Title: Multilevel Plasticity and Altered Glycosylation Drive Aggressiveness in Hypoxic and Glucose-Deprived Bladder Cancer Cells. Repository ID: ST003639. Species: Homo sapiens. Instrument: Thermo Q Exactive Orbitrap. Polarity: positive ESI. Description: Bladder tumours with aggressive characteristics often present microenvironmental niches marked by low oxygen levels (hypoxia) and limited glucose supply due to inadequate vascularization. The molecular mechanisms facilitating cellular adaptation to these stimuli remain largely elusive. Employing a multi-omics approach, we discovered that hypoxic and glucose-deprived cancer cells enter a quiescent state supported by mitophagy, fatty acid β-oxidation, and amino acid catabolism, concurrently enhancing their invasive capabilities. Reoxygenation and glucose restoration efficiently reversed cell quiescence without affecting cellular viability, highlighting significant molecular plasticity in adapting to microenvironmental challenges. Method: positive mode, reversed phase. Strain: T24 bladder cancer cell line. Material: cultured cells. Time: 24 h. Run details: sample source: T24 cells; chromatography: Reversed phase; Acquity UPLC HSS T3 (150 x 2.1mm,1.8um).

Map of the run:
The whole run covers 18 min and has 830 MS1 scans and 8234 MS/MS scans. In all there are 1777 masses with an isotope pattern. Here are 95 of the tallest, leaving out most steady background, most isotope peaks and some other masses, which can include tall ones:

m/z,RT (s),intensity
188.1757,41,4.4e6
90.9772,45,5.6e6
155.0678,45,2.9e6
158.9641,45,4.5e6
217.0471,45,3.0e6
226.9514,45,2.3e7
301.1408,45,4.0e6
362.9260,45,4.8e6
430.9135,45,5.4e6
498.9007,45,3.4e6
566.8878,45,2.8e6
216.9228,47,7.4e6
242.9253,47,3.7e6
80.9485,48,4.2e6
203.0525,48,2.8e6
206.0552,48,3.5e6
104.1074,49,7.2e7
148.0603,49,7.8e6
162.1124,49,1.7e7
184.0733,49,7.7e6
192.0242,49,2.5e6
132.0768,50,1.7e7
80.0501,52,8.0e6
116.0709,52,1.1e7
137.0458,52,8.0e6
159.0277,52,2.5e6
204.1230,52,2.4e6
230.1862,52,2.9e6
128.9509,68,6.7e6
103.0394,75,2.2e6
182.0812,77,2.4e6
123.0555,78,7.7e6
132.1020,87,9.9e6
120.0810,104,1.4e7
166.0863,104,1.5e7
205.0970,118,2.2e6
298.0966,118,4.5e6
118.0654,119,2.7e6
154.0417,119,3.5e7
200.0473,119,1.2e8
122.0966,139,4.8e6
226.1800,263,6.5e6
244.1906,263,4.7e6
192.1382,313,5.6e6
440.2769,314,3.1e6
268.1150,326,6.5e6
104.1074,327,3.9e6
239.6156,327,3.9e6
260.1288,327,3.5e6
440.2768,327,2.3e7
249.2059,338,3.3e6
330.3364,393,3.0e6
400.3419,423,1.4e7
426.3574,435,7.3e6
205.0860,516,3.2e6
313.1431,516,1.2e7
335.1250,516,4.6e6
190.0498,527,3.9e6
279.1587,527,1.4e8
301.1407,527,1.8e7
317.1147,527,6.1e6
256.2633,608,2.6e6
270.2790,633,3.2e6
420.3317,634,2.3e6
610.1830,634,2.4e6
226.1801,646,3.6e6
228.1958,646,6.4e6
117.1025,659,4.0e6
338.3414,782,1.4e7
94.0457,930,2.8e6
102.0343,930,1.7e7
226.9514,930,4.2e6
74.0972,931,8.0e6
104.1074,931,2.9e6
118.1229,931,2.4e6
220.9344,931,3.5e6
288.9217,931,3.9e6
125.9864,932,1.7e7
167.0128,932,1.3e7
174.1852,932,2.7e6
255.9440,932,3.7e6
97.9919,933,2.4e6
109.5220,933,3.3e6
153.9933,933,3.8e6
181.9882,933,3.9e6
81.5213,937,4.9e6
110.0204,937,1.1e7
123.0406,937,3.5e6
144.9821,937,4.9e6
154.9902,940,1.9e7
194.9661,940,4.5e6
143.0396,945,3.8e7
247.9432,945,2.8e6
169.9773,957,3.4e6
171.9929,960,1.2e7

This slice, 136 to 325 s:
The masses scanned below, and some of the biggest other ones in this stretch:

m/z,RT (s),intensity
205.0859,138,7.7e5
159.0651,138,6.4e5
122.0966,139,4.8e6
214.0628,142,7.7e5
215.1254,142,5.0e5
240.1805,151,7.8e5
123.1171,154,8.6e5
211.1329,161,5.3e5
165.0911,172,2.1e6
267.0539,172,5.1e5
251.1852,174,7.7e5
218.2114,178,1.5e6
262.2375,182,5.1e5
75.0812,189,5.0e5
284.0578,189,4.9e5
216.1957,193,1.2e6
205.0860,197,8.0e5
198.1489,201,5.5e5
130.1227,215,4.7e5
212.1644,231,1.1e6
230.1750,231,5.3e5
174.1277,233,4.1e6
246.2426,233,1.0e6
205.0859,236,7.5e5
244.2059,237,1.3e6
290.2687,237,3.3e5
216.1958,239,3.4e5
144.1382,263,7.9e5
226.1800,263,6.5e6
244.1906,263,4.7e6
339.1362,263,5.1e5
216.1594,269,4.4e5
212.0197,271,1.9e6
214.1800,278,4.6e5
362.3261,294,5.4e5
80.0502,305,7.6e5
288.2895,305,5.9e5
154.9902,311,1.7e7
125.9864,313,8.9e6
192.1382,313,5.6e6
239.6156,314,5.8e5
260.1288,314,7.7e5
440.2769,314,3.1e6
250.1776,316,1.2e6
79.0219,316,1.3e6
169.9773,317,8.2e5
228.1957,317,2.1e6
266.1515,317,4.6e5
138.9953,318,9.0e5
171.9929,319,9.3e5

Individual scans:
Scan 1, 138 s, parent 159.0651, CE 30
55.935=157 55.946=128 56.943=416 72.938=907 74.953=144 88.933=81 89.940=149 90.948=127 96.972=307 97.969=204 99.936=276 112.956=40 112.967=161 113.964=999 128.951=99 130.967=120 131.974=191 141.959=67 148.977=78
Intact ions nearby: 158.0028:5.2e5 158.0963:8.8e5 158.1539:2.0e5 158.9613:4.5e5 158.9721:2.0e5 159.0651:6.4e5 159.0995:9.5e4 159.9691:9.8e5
Likely inorganic or metal-containing ion. A better scan would help confirm this. The spectrum may be mixed.

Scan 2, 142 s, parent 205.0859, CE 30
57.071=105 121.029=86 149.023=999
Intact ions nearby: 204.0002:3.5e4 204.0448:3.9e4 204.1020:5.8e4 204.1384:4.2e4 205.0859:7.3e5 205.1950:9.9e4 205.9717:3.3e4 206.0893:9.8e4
Ion formula C12H13O3+; adduct and structure open.
Structure candidates for C12H14O4 [M+H-H2O]+, most likely first:
Diethyl phthalate, CCOC(=O)c1ccccc1C(=O)OCC (27%)
Monobutyl phthalate, CCCCOC(=O)c1ccccc1C(=O)O (7%)
other (66%)
Peaks:
57.071 = C4H9+ loss of C8H4O3
121.029 = C7H5O2+ loss of C5H8O
149.023 = C8H5O3+ loss of C4H8

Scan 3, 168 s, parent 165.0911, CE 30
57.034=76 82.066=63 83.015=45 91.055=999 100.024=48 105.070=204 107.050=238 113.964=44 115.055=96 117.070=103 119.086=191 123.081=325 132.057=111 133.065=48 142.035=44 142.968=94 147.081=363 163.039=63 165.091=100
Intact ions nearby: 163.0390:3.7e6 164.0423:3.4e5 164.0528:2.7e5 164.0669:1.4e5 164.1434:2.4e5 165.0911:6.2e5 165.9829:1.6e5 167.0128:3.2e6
Ion C10H13O2+, likely [M+H]+ of C10H12O2; structure open.
Structure candidates for C10H12O2 [M+H]+, most likely first:
p-Methoxy coumaryl alcohol, COc1ccc(C=CCO)cc1 (29%)
Eugenol, C=CCc1ccc(O)c(OC)c1 (8%)
other (63%)
Peaks:
57.034 = C3H5O+ loss of C7H8O
91.055 = C7H7+ loss of C3H6O2
105.070 = C8H9+ loss of C2H4O2
107.050 = C7H7O+ loss of C3H6O
115.055 = C9H7+
117.070 = C9H9+ loss of CH4O2
119.086 = C9H11+ loss of CH2O2
123.081 = C8H11O+ loss of C2H2O
132.057 = C9H8O+•
133.065 = C9H9O+ loss of CH4O
147.081 = C10H11O+ loss of H2O
165.091 = C10H13O2+ precursor

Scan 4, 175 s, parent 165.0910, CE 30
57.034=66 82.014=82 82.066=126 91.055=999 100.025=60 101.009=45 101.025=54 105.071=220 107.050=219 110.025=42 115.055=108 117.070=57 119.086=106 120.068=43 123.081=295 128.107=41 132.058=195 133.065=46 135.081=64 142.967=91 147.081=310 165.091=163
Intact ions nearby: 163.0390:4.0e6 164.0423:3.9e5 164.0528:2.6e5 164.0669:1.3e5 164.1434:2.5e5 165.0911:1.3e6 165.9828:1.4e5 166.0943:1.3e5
Ion C10H13O2+, likely [M+H]+ of C10H12O2; structure open.
Structure candidates for C10H12O2 [M+H]+, most likely first:
p-Methoxy coumaryl alcohol, COc1ccc(C=CCO)cc1 (29%)
Eugenol, C=CCc1ccc(O)c(OC)c1 (8%)
other (63%)
Peaks:
57.034 = C3H5O+ loss of C7H8O
91.055 = C7H7+ loss of C3H6O2
105.071 = C8H9+ loss of C2H4O2
107.050 = C7H7O+ loss of C3H6O
115.055 = C9H7+
117.070 = C9H9+ loss of CH4O2
119.086 = C9H11+ loss of CH2O2
123.081 = C8H11O+ loss of C2H2O
132.058 = C9H8O+•
133.065 = C9H9O+ loss of CH4O
135.081 = C9H11O+ loss of CH2O
147.081 = C10H11O+ loss of H2O
165.091 = C10H13O2+ precursor

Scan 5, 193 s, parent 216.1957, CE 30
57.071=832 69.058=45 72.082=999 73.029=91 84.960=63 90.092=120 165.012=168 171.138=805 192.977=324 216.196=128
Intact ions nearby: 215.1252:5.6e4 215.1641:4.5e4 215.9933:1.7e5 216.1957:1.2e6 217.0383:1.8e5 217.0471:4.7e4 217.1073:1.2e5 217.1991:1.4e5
Ion C12H26NO2+, likely [M+H]+ of C12H25NO2; structure open.
Peaks:
57.071 = C4H9+ loss of C8H17NO2
72.082 = C4H10N+ loss of C8H16O2
73.029 = C3H5O2+ loss of C9H21N
90.092 = C4H12NO+ loss of C8H14O
171.138 = C10H19O2+ loss of C2H7N
216.196 = C12H26NO2+ precursor

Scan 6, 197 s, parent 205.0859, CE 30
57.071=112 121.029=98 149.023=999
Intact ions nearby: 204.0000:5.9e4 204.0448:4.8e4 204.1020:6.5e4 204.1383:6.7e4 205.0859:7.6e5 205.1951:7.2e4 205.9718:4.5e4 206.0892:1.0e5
Ion formula C12H13O3+; adduct and structure open.
Peaks:
57.071 = C4H9+ loss of C8H4O3
121.029 = C7H5O2+ loss of C5H8O
149.023 = C8H5O3+ loss of C4H8

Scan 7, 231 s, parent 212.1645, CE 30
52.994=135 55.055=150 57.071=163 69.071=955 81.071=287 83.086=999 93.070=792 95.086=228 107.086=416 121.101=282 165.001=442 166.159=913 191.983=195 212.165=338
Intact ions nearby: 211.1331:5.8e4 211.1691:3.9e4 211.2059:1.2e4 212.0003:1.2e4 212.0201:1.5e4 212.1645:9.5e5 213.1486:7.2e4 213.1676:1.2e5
Ion formula C12H22NO2+; adduct and structure open.
Peaks:
55.055 = C4H7+ loss of C8H15NO2
57.071 = C4H9+ loss of C8H13NO2
69.071 = C5H9+ loss of C7H13NO2
81.071 = C6H9+ loss of C6H13NO2
83.086 = C6H11+ loss of C6H11NO2
93.070 = C7H9+ loss of C5H13NO2
95.086 = C7H11+ loss of C5H11NO2
107.086 = C8H11+ loss of C4H11NO2
121.101 = C9H13+ loss of C3H9NO2
166.159 = C11H20N+ loss of CH2O2
212.165 = C12H22NO2+ precursor

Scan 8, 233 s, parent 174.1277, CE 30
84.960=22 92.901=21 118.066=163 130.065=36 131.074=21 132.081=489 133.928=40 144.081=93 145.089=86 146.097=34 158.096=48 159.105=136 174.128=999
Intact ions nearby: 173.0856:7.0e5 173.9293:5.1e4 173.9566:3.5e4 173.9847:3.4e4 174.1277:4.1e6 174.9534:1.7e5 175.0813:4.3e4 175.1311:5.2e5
Level 2: 2,2,4-Trimethyl-1,2-dihydroquinoline | C12H15N | [M+H]+ | CC1=CC(C)(C)Nc2ccccc21.
Peaks:
118.066 = C8H8N+ loss of C4H8
132.081 = C9H10N+ loss of C3H6
144.081 = C10H10N+ loss of C2H6
145.089 = C10H11N+•
158.096 = C11H12N+ loss of CH4
159.105 = C11H13N+•
174.128 = C12H16N+ precursor

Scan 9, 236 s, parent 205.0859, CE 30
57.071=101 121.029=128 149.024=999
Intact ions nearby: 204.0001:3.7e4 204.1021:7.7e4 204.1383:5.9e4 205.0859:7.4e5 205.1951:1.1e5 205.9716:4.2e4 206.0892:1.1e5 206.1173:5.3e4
Ion formula C12H13O3+; adduct and structure open.
Peaks:
57.071 = C4H9+ loss of C8H4O3
121.029 = C7H5O2+ loss of C5H8O
149.024 = C8H5O3+ loss of C4H8

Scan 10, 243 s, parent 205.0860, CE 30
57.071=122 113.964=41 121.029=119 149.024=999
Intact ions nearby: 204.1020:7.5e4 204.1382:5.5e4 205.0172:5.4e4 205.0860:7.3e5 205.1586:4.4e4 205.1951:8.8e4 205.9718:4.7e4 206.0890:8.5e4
Ion formula C12H13O3+; adduct and structure open. Likely class: Benzene and substituted derivatives.
Peaks:
57.071 = C4H9+ loss of C8H4O3
121.029 = C7H5O2+ loss of C5H8O
149.024 = C8H5O3+ loss of C4H8

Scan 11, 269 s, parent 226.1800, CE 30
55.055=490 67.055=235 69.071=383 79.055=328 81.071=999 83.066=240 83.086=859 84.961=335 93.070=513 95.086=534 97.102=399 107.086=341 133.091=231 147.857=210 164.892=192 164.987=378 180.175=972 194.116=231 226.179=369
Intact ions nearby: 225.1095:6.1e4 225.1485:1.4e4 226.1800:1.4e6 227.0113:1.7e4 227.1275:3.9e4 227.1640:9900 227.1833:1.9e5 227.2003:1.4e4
Ion formula C13H24NO2+; adduct and structure open.
Peaks:
55.055 = C4H7+ loss of C9H17NO2
67.055 = C5H7+ loss of C8H17NO2
69.071 = C5H9+ loss of C8H15NO2
79.055 = C6H7+ loss of C7H17NO2
81.071 = C6H9+ loss of C7H15NO2
83.086 = C6H11+ loss of C7H13NO2
93.070 = C7H9+ loss of C6H15NO2
95.086 = C7H11+ loss of C6H13NO2
97.102 = C7H13+ loss of C6H11NO2
107.086 = C8H11+ loss of C5H13NO2
180.175 = C12H22N+ loss of CH2O2
226.179 = C13H24NO2+ precursor

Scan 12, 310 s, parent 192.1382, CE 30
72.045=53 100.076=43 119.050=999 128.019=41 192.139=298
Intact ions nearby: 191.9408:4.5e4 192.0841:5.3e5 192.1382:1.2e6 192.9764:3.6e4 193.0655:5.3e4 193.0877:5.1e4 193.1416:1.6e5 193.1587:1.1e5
Ion formula C12H18NO+; adduct and structure open.
Peaks:
72.045 = C3H6NO+ loss of C9H12
100.076 = C5H10NO+ loss of C7H8
119.050 = C8H7O+ loss of C4H11N
192.139 = C12H18NO+ precursor

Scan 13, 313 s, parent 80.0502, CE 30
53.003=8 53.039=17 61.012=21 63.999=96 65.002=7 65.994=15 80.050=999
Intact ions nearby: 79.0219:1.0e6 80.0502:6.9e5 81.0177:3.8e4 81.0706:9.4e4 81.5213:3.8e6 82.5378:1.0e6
Mass differences fit HCN to 53.039. Small ions: 53.039 C4H5+. No formula scored well. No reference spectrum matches.

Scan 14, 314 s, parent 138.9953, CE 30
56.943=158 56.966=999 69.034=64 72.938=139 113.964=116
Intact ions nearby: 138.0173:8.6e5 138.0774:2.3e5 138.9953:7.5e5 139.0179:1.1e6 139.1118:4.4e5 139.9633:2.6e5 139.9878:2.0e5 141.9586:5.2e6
Likely inorganic or metal-containing ion. The spectrum may be mixed.

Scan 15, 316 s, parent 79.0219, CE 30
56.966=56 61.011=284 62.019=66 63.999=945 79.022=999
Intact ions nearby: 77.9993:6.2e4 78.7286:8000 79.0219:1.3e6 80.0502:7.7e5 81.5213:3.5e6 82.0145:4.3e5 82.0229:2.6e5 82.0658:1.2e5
Best ion formula, uncertain: C2H7OS+.
Structure candidates for C2H6OS [M+H]+, most likely first:
Dimethyl sulfoxide, C[S+](C)[O-] (41%)
2-Mercaptoethanol, OCCS (4%)
other (55%)
Peaks:
61.011 = C2H5S+ loss of H2O
79.022 = C2H7OS+ precursor

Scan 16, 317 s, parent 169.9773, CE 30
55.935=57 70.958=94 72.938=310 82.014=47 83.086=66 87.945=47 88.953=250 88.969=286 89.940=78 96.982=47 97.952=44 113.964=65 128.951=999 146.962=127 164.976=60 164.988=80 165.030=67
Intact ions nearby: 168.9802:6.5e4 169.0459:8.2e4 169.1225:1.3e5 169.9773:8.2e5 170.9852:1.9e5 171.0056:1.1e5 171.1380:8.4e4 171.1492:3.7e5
Likely inorganic or metal-containing ion.

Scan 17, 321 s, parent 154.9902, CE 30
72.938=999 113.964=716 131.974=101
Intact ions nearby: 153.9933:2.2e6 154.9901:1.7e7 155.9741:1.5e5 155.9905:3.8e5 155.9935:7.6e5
Likely inorganic or metal-containing ion.

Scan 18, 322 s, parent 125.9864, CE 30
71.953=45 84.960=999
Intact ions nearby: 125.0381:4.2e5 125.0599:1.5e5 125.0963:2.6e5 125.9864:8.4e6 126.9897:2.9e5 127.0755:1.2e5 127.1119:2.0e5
Likely inorganic or metal-containing ion. A better scan would help confirm this.

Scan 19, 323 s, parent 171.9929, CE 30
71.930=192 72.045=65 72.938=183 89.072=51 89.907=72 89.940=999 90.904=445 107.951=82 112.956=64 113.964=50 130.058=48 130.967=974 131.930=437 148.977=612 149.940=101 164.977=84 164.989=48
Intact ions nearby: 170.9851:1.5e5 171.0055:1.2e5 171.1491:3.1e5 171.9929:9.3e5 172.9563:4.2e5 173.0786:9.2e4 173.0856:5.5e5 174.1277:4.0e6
Likely inorganic or metal-containing ion.

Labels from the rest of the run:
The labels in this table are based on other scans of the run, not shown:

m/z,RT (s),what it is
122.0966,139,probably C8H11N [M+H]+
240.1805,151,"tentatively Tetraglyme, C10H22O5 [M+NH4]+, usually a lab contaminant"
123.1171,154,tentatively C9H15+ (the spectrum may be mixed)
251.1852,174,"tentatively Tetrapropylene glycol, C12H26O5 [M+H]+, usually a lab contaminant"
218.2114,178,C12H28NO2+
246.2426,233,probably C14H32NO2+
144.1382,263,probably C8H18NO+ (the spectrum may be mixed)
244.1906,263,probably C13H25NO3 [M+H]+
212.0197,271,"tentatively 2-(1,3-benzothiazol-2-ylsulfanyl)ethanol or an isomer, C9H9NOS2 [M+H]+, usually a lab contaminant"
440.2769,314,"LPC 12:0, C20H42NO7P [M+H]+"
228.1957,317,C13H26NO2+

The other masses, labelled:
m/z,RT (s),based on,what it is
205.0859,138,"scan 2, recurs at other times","C12H13O3+ (perhaps background, or a peak's tail)"
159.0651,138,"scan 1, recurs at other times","probably an inorganic or metal-containing ion (perhaps background, or a peak's tail)"
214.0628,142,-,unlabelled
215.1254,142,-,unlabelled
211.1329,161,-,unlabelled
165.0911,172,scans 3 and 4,probably C10H12O2 [M+H]+
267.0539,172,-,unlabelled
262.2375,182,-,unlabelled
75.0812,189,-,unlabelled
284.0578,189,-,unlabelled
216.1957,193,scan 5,probably C12H25NO2 [M+H]+
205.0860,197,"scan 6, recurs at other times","C12H13O3+ (perhaps background, or a peak's tail)"
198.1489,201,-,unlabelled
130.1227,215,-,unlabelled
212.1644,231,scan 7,C12H22NO2+
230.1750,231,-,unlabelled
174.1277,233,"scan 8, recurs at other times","putatively 2,2,4-Trimethyl-1,2-dihydroquinoline, C12H15N [M+H]+, usually a lab contaminant (perhaps background, or a peak's tail)"
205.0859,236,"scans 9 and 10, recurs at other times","C12H13O3+ (perhaps background, or a peak's tail)"
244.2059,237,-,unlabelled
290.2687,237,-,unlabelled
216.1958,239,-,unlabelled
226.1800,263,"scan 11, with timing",probably [M+H-H2O]+ of the molecule that gives 244.1906 (C13H25NO3)
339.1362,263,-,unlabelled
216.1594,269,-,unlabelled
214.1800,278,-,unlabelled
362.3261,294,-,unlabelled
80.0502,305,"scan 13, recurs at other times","unlabelled (perhaps background, or a peak's tail)"
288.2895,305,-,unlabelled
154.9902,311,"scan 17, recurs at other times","probably an inorganic or metal-containing ion (perhaps background, or a peak's tail)"
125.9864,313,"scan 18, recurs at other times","probably an inorganic or metal-containing ion (perhaps background, or a peak's tail)"
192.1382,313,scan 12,C12H18NO+
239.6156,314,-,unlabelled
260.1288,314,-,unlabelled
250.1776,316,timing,probably [M+Na]+ of the molecule that gives 228.1957 (C13H25NO2)
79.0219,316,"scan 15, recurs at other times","tentatively C2H7OS+ (perhaps background, or a peak's tail)"
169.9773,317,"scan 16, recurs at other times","probably an inorganic or metal-containing ion (perhaps background, or a peak's tail)"
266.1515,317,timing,probably [M+K]+ of the molecule that gives 228.1957 (C13H25NO2)
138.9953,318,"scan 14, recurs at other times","probably an inorganic or metal-containing ion (perhaps background, or a peak's tail)"
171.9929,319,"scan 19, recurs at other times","probably an inorganic or metal-containing ion (perhaps background, or a peak's tail)"

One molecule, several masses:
- At 263 s, 2 masses probably come from one molecule, C13H25NO3: 244.1906 [M+H]+ and 226.1800 [M+H-H2O]+.
- At 317 s, 3 masses probably come from one molecule, C13H25NO2: 228.1957 [M+H]+, 250.1776 [M+Na]+ and 266.1515 [M+K]+.